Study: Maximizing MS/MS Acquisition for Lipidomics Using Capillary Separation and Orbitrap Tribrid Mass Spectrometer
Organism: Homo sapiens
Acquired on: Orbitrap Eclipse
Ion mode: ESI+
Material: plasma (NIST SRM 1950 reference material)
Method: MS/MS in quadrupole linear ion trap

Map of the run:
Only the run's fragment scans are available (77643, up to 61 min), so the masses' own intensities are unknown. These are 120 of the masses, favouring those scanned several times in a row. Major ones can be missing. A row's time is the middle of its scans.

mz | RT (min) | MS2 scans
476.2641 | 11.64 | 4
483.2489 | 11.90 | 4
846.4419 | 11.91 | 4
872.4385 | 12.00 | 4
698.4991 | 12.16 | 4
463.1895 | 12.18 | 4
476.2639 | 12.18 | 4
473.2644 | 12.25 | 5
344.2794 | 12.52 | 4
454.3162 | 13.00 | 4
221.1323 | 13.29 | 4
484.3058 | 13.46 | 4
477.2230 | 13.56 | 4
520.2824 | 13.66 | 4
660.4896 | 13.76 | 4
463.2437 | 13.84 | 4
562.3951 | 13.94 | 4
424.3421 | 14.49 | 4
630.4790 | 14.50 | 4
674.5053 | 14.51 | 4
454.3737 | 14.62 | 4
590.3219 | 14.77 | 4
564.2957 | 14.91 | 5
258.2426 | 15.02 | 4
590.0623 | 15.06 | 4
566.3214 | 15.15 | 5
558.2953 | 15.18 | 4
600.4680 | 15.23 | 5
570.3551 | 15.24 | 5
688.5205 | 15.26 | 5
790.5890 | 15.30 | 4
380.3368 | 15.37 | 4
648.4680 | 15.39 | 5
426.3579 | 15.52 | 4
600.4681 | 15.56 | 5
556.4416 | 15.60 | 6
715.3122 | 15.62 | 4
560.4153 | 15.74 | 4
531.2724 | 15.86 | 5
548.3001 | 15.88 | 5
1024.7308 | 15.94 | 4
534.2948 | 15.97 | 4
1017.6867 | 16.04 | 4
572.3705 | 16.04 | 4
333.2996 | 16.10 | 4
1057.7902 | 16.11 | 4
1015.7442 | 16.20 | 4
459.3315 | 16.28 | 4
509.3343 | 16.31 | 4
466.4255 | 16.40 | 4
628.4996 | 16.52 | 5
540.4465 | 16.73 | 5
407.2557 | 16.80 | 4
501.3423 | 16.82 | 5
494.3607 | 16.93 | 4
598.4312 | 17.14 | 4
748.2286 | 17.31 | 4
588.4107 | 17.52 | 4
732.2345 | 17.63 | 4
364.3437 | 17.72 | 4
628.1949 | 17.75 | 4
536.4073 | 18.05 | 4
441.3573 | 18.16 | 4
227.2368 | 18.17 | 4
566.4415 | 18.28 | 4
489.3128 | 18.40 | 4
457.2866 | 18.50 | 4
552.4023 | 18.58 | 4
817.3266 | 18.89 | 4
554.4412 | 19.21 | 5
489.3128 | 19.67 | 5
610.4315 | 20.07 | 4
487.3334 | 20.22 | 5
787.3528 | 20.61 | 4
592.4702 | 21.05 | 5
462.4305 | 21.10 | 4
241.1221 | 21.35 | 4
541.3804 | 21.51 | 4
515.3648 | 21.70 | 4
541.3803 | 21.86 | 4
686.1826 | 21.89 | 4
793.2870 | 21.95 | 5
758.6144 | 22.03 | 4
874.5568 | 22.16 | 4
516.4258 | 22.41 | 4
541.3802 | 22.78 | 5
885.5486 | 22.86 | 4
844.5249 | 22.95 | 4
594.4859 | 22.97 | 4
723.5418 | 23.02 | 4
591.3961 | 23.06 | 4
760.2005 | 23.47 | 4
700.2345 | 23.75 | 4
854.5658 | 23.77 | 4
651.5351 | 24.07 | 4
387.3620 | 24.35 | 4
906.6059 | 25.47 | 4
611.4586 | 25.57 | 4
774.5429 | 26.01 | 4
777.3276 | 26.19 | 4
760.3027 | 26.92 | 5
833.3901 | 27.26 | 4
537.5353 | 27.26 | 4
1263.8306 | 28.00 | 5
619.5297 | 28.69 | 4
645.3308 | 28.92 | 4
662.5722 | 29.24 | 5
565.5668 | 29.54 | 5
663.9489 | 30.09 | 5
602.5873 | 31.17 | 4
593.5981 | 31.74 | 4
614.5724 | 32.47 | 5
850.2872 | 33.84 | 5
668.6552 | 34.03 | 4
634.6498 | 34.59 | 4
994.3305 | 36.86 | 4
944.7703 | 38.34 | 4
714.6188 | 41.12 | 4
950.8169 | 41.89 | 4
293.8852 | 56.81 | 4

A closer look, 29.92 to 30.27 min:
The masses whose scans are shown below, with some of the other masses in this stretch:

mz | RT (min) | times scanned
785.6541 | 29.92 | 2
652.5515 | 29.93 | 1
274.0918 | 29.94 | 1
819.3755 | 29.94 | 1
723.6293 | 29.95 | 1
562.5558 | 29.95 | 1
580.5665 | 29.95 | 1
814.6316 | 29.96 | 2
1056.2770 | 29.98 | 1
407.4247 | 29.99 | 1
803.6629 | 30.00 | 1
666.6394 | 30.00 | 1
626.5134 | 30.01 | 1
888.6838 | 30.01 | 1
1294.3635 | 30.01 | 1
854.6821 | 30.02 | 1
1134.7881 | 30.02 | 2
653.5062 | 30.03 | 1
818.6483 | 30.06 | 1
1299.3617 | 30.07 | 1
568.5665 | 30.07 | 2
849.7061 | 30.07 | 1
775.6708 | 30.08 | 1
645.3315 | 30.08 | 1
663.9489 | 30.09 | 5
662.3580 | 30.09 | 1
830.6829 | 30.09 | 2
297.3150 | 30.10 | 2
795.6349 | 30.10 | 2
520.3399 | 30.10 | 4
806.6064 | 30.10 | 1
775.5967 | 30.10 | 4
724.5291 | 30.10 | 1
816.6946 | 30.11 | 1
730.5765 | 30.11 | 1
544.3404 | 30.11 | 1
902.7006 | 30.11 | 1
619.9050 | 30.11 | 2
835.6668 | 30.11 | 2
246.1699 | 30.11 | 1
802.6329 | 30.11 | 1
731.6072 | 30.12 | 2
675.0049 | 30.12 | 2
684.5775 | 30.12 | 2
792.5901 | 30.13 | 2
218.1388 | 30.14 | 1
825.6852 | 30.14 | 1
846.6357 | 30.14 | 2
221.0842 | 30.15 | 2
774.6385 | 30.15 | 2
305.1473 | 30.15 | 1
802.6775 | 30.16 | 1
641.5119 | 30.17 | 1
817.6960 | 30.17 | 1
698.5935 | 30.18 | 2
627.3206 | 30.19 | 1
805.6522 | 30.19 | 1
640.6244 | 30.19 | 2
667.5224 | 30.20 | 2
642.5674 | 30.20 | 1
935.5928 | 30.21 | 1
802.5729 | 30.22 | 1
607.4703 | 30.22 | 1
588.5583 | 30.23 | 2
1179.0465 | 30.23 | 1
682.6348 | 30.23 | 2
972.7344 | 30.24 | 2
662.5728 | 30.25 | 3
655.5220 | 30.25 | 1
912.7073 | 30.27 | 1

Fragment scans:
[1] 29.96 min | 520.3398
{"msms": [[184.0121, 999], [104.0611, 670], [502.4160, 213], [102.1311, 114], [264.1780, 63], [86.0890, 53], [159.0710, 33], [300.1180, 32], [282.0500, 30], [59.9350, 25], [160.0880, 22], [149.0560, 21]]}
Ion formula C26H51NO7P+; adduct and structure open. (p = 0.98). Class: Glycerophospholipids. This scan alone may not settle the call.
Annotated peaks:
- m/z 104.0611 C8H8+•

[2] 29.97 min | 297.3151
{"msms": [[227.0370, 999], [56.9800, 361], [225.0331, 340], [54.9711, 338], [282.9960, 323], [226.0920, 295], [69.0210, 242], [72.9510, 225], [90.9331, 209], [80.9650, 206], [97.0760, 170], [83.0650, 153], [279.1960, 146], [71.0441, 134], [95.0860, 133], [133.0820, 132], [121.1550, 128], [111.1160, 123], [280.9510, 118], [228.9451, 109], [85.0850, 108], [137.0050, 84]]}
No annotation.

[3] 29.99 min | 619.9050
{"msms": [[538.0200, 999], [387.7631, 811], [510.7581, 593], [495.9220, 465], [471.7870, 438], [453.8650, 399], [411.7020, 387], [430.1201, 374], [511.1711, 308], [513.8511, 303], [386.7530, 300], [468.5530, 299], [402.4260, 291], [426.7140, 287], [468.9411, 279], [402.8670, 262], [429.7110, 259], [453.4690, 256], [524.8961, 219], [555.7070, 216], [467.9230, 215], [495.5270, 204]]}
Reads as inorganic or metal-containing ion. (p = 0.65)

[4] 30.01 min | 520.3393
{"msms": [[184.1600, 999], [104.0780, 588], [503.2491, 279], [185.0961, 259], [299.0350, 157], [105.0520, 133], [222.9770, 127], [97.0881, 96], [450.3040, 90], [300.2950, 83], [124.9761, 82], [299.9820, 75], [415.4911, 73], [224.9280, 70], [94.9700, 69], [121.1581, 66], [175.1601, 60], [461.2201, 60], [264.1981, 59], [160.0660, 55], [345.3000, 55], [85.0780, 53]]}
Ion formula C26H51NO7P+; adduct and structure open. This scan alone may not settle the call. Much of the strong signal is not assigned to this ion.

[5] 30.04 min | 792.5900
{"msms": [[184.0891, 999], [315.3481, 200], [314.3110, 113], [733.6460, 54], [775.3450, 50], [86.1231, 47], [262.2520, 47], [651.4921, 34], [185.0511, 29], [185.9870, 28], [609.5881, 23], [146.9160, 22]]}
Likely the lipid PC 38:4 (C46H84NO8P, [M+H-H2O]+). This scan alone may not settle the call. (p = 0.73).
Annotated peaks:
- m/z 262.2520 C18H32N+

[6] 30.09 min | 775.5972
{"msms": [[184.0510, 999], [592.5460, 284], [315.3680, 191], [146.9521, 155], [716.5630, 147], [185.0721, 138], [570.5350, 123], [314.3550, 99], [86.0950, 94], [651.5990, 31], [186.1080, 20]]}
C42H84N2O8P+; most likely C42H80NO8P as [M+NH4]+. No structure assigned. (p = 0.74)

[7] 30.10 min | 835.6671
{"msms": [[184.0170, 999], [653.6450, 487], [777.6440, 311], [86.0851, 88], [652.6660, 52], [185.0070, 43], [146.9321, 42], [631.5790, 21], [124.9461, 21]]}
Ion formula C47H93N2NaO6P+; adduct and structure open. This scan alone may not settle the call.

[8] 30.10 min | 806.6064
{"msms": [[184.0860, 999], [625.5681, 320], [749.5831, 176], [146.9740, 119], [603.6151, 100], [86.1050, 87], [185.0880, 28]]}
Best ion formula, uncertain: C47H85NO7P+.
Annotated peaks:
- m/z 749.5831 C45H82O6P+ loss of C2H3NO

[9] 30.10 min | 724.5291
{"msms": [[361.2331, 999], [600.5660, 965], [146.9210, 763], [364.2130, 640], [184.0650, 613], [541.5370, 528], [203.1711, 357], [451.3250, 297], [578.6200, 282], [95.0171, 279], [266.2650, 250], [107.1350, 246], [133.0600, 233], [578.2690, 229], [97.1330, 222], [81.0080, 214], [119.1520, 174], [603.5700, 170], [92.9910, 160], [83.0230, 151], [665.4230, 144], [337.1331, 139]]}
Best ion formula, uncertain: C41H75NO7P+. This scan alone may not settle the call. Much of the strong signal is not assigned to this ion.

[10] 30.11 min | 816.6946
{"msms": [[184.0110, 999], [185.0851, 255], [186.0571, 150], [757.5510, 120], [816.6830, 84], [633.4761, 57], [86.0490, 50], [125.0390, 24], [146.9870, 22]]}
Likely the lipid SM 41:2;O2 (C46H91N2O6P, [M+NH4]+). This ion alone may not settle the call. (p = 0.70)

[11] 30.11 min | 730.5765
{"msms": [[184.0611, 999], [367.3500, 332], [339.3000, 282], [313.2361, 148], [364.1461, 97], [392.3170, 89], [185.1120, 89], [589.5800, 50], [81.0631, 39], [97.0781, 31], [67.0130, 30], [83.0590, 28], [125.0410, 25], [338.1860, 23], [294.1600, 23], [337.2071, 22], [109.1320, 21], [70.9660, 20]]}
Best ion formula, uncertain: C41H81NO7P+. This scan alone may not settle the call.

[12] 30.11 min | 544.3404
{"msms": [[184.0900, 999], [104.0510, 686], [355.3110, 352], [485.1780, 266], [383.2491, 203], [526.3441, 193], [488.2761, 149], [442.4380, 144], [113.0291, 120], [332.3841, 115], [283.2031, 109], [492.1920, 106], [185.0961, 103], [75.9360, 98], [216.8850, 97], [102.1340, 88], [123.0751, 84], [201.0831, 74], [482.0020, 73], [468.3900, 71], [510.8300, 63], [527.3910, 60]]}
Best ion formula, uncertain: C28H51NO7P+. This scan alone may not settle the call.

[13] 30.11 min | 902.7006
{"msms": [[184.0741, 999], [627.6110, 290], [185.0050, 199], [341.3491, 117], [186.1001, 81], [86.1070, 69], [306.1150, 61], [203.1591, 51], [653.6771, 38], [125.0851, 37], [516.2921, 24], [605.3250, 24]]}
Best ion formula, uncertain: C54H97NO7P+.

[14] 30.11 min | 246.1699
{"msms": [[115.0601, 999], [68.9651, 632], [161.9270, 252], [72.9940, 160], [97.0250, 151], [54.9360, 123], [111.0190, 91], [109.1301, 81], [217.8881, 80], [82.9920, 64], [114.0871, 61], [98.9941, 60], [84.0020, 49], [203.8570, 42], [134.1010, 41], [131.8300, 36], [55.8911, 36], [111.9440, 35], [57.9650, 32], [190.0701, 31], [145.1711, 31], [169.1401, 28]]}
Best ion formula, uncertain: C12H24NO4+. Much of the strong signal is not assigned to this ion.

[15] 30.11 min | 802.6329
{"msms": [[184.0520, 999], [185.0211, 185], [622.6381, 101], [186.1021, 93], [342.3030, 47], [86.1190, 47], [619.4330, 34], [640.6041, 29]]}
Best ion formula, uncertain: C45H89NO8P+. This scan alone may not settle the call. (p = 0.74).
Annotated peaks:
- m/z 185.0211 C4H10O6P+

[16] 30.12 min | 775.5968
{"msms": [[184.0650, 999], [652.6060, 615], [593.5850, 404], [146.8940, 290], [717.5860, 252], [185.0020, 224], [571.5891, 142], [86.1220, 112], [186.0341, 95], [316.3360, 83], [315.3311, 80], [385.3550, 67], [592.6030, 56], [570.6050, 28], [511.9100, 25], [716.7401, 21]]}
Likely the lipid PC 34:2 (C42H80NO8P, [M+NH4]+). (p = 0.90).
Annotated peaks:
- m/z 571.5891 C39H75N2+
- m/z 592.6030 C39H78NO2+ loss of C3H6NO6P
- m/z 593.5850 C39H77O3+ loss of C3H7N2O5P
- m/z 717.5860 C40H82N2O6P+ loss of C2H2O2

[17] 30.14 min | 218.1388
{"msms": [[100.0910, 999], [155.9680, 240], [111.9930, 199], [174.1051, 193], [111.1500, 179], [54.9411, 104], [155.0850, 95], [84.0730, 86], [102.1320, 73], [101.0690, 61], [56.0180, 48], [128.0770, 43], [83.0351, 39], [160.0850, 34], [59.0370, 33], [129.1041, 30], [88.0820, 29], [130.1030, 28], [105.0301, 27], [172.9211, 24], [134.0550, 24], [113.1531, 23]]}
Best ion formula, uncertain: C10H20NO4+. Much of the strong signal is not assigned to this ion.

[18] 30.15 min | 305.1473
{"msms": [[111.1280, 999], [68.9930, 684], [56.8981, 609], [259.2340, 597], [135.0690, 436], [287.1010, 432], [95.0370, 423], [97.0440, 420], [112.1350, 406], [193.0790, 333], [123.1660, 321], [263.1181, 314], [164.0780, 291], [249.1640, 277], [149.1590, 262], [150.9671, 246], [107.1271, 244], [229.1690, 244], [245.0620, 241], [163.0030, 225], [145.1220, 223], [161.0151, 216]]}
Best ion formula, uncertain: C14H22N2NaO4+. This ion alone may not settle the call. Much of the strong signal is not assigned to this ion.

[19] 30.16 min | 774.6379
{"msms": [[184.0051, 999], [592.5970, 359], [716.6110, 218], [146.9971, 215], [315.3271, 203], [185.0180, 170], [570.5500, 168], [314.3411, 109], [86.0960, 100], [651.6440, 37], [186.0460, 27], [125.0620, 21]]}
Ion formula C44H89NO7P+; adduct and structure open. This scan alone may not settle the call. Much of the strong signal is not assigned to this ion.

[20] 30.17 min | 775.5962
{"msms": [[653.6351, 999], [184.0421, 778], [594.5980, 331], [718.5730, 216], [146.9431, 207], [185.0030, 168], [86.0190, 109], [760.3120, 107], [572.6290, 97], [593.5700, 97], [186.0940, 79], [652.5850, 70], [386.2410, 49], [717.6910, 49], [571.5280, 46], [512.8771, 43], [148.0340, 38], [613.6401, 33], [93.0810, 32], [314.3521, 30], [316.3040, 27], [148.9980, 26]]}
Best ion formula, uncertain: C42H84N2O8P+.

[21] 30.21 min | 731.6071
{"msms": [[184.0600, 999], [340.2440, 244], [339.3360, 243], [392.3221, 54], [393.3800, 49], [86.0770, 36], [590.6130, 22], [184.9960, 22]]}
Best ion formula, uncertain: C41H84N2O6P+. This scan alone may not settle the call.

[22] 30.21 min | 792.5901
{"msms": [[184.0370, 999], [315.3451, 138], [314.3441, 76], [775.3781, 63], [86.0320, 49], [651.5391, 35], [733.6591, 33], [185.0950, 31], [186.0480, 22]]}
Likely the lipid PC 38:4 (C46H84NO8P, [M+H-H2O]+). (p = 0.79).
Annotated peaks:
- m/z 184.0370 C4H11NO5P+

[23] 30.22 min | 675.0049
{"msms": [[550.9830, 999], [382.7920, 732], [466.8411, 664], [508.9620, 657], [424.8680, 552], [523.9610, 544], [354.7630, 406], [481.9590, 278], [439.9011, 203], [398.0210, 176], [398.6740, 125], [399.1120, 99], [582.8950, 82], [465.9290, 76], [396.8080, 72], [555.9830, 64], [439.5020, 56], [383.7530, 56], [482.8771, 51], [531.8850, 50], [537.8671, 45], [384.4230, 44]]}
Reads as inorganic or metal-containing ion. (p = 0.65)

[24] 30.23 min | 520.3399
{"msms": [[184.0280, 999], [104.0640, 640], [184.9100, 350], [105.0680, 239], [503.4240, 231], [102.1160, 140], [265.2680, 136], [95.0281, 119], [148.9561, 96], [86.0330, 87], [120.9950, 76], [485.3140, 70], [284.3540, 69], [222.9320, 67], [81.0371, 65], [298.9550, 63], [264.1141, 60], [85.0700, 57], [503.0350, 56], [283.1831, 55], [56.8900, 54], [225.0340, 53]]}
Best ion formula, uncertain: C26H51NO7P+. This scan alone may not settle the call. Much of the strong signal is not assigned to this ion.

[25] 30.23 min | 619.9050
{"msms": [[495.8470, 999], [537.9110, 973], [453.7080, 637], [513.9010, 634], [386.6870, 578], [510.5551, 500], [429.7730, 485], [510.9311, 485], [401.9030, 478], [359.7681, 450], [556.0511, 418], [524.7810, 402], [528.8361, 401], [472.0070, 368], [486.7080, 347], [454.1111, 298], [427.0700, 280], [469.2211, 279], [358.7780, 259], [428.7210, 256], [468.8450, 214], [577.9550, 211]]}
Reads as inorganic or metal-containing ion. (p = 0.65)

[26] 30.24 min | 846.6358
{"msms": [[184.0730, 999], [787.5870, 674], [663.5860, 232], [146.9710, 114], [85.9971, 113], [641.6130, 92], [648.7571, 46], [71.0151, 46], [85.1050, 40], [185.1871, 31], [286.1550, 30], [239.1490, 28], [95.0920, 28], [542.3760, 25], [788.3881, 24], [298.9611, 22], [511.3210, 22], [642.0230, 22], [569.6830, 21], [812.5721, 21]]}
[M+H]+ of PC O-42:7, C50H88NO7P (rule-based lipid annotation).
Annotated peaks:
- m/z 146.9710 C3H2NO4P+•
- m/z 184.0730 C5H15NO4P+
- m/z 663.5860 C49H75+
- m/z 787.5870 C47H82NO6P+•

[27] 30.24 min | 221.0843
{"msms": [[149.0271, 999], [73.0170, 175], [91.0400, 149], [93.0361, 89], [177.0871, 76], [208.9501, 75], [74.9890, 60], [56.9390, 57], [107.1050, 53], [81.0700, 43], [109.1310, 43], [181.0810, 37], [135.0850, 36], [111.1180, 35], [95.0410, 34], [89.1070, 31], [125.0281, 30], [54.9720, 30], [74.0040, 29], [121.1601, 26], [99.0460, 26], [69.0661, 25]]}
Best ion formula, uncertain: C9H17O4S+. (p = 0.57).
Annotated peaks:
- m/z 74.9890 C2H3OS+ loss of C7H14O3
- m/z 81.0700 C6H9+ loss of C3H8O4S
- m/z 93.0361 C3H9OS+ loss of C6H8O3
- m/z 149.0271 C5H9O3S+ loss of C4H8O

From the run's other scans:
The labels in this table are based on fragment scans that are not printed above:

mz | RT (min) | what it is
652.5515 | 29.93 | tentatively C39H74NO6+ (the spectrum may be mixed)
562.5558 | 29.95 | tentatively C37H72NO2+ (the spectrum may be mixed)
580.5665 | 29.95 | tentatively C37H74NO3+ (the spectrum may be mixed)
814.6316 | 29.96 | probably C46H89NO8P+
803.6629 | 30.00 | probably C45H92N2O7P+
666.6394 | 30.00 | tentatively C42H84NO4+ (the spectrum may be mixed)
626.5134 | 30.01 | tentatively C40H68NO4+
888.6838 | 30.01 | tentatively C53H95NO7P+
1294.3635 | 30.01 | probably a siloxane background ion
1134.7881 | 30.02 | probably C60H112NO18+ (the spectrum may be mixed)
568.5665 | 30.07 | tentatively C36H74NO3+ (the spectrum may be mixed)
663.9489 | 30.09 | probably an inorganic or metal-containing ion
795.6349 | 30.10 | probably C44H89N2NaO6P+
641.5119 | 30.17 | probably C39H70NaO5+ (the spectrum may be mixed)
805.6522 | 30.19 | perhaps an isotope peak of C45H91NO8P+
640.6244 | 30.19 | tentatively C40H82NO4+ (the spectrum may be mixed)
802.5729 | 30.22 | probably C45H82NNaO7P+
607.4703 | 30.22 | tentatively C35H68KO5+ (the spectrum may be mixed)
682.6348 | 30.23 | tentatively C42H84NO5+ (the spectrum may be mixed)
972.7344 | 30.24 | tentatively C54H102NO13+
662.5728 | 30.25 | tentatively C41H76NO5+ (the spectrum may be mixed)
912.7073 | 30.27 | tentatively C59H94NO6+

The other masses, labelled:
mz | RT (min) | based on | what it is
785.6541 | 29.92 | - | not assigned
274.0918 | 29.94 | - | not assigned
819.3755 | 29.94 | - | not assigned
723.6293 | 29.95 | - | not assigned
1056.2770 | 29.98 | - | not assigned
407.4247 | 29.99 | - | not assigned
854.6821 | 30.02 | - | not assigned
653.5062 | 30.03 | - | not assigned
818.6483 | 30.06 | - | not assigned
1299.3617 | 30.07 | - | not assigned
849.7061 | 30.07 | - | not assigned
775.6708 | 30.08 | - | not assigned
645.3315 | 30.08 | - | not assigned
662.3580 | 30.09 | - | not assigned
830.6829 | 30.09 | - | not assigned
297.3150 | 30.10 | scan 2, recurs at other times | not assigned (perhaps background, or a peak's tail)
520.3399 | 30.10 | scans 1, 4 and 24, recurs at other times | probably C26H51NO7P+ (perhaps background, or a peak's tail)
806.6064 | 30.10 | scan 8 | tentatively C47H85NO7P+
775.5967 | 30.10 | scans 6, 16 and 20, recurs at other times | likely PC 34:2, C42H80NO8P [M+NH4]+ (perhaps background, or a peak's tail)
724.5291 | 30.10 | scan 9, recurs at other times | tentatively C41H75NO7P+ (the spectrum may be mixed) (perhaps background, or a peak's tail)
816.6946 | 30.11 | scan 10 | likely SM 41:2;O2, C46H91N2O6P [M+NH4]+
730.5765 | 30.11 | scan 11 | tentatively C41H81NO7P+
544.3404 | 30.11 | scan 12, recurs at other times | tentatively C28H51NO7P+ (perhaps background, or a peak's tail)
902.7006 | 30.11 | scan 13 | tentatively C54H97NO7P+
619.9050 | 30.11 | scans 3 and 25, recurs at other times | probably an inorganic or metal-containing ion (perhaps background, or a peak's tail)
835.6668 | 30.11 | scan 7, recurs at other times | probably C47H93N2NaO6P+ (perhaps background, or a peak's tail)
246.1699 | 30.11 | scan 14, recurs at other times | tentatively C12H24NO4+ (the spectrum may be mixed) (perhaps background, or a peak's tail)
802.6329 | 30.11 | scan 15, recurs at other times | tentatively C45H89NO8P+ (perhaps background, or a peak's tail)
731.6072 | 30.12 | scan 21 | tentatively C41H84N2O6P+
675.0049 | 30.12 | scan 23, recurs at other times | probably an inorganic or metal-containing ion (perhaps background, or a peak's tail)
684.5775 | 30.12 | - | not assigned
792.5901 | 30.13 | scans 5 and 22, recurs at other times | likely PC 38:4, C46H84NO8P [M+H-H2O]+ (perhaps background, or a peak's tail)
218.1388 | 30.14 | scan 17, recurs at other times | tentatively C10H20NO4+ (the spectrum may be mixed) (perhaps background, or a peak's tail)
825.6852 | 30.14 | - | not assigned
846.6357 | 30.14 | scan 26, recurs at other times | PC O-42:7, C50H88NO7P [M+H]+ (perhaps background, or a peak's tail)
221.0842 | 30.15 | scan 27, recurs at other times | tentatively C9H17O4S+ (perhaps background, or a peak's tail)
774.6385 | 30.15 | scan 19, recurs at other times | probably C44H89NO7P+ (the spectrum may be mixed) (perhaps background, or a peak's tail)
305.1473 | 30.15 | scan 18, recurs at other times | tentatively C14H22N2NaO4+ (the spectrum may be mixed) (perhaps background, or a peak's tail)
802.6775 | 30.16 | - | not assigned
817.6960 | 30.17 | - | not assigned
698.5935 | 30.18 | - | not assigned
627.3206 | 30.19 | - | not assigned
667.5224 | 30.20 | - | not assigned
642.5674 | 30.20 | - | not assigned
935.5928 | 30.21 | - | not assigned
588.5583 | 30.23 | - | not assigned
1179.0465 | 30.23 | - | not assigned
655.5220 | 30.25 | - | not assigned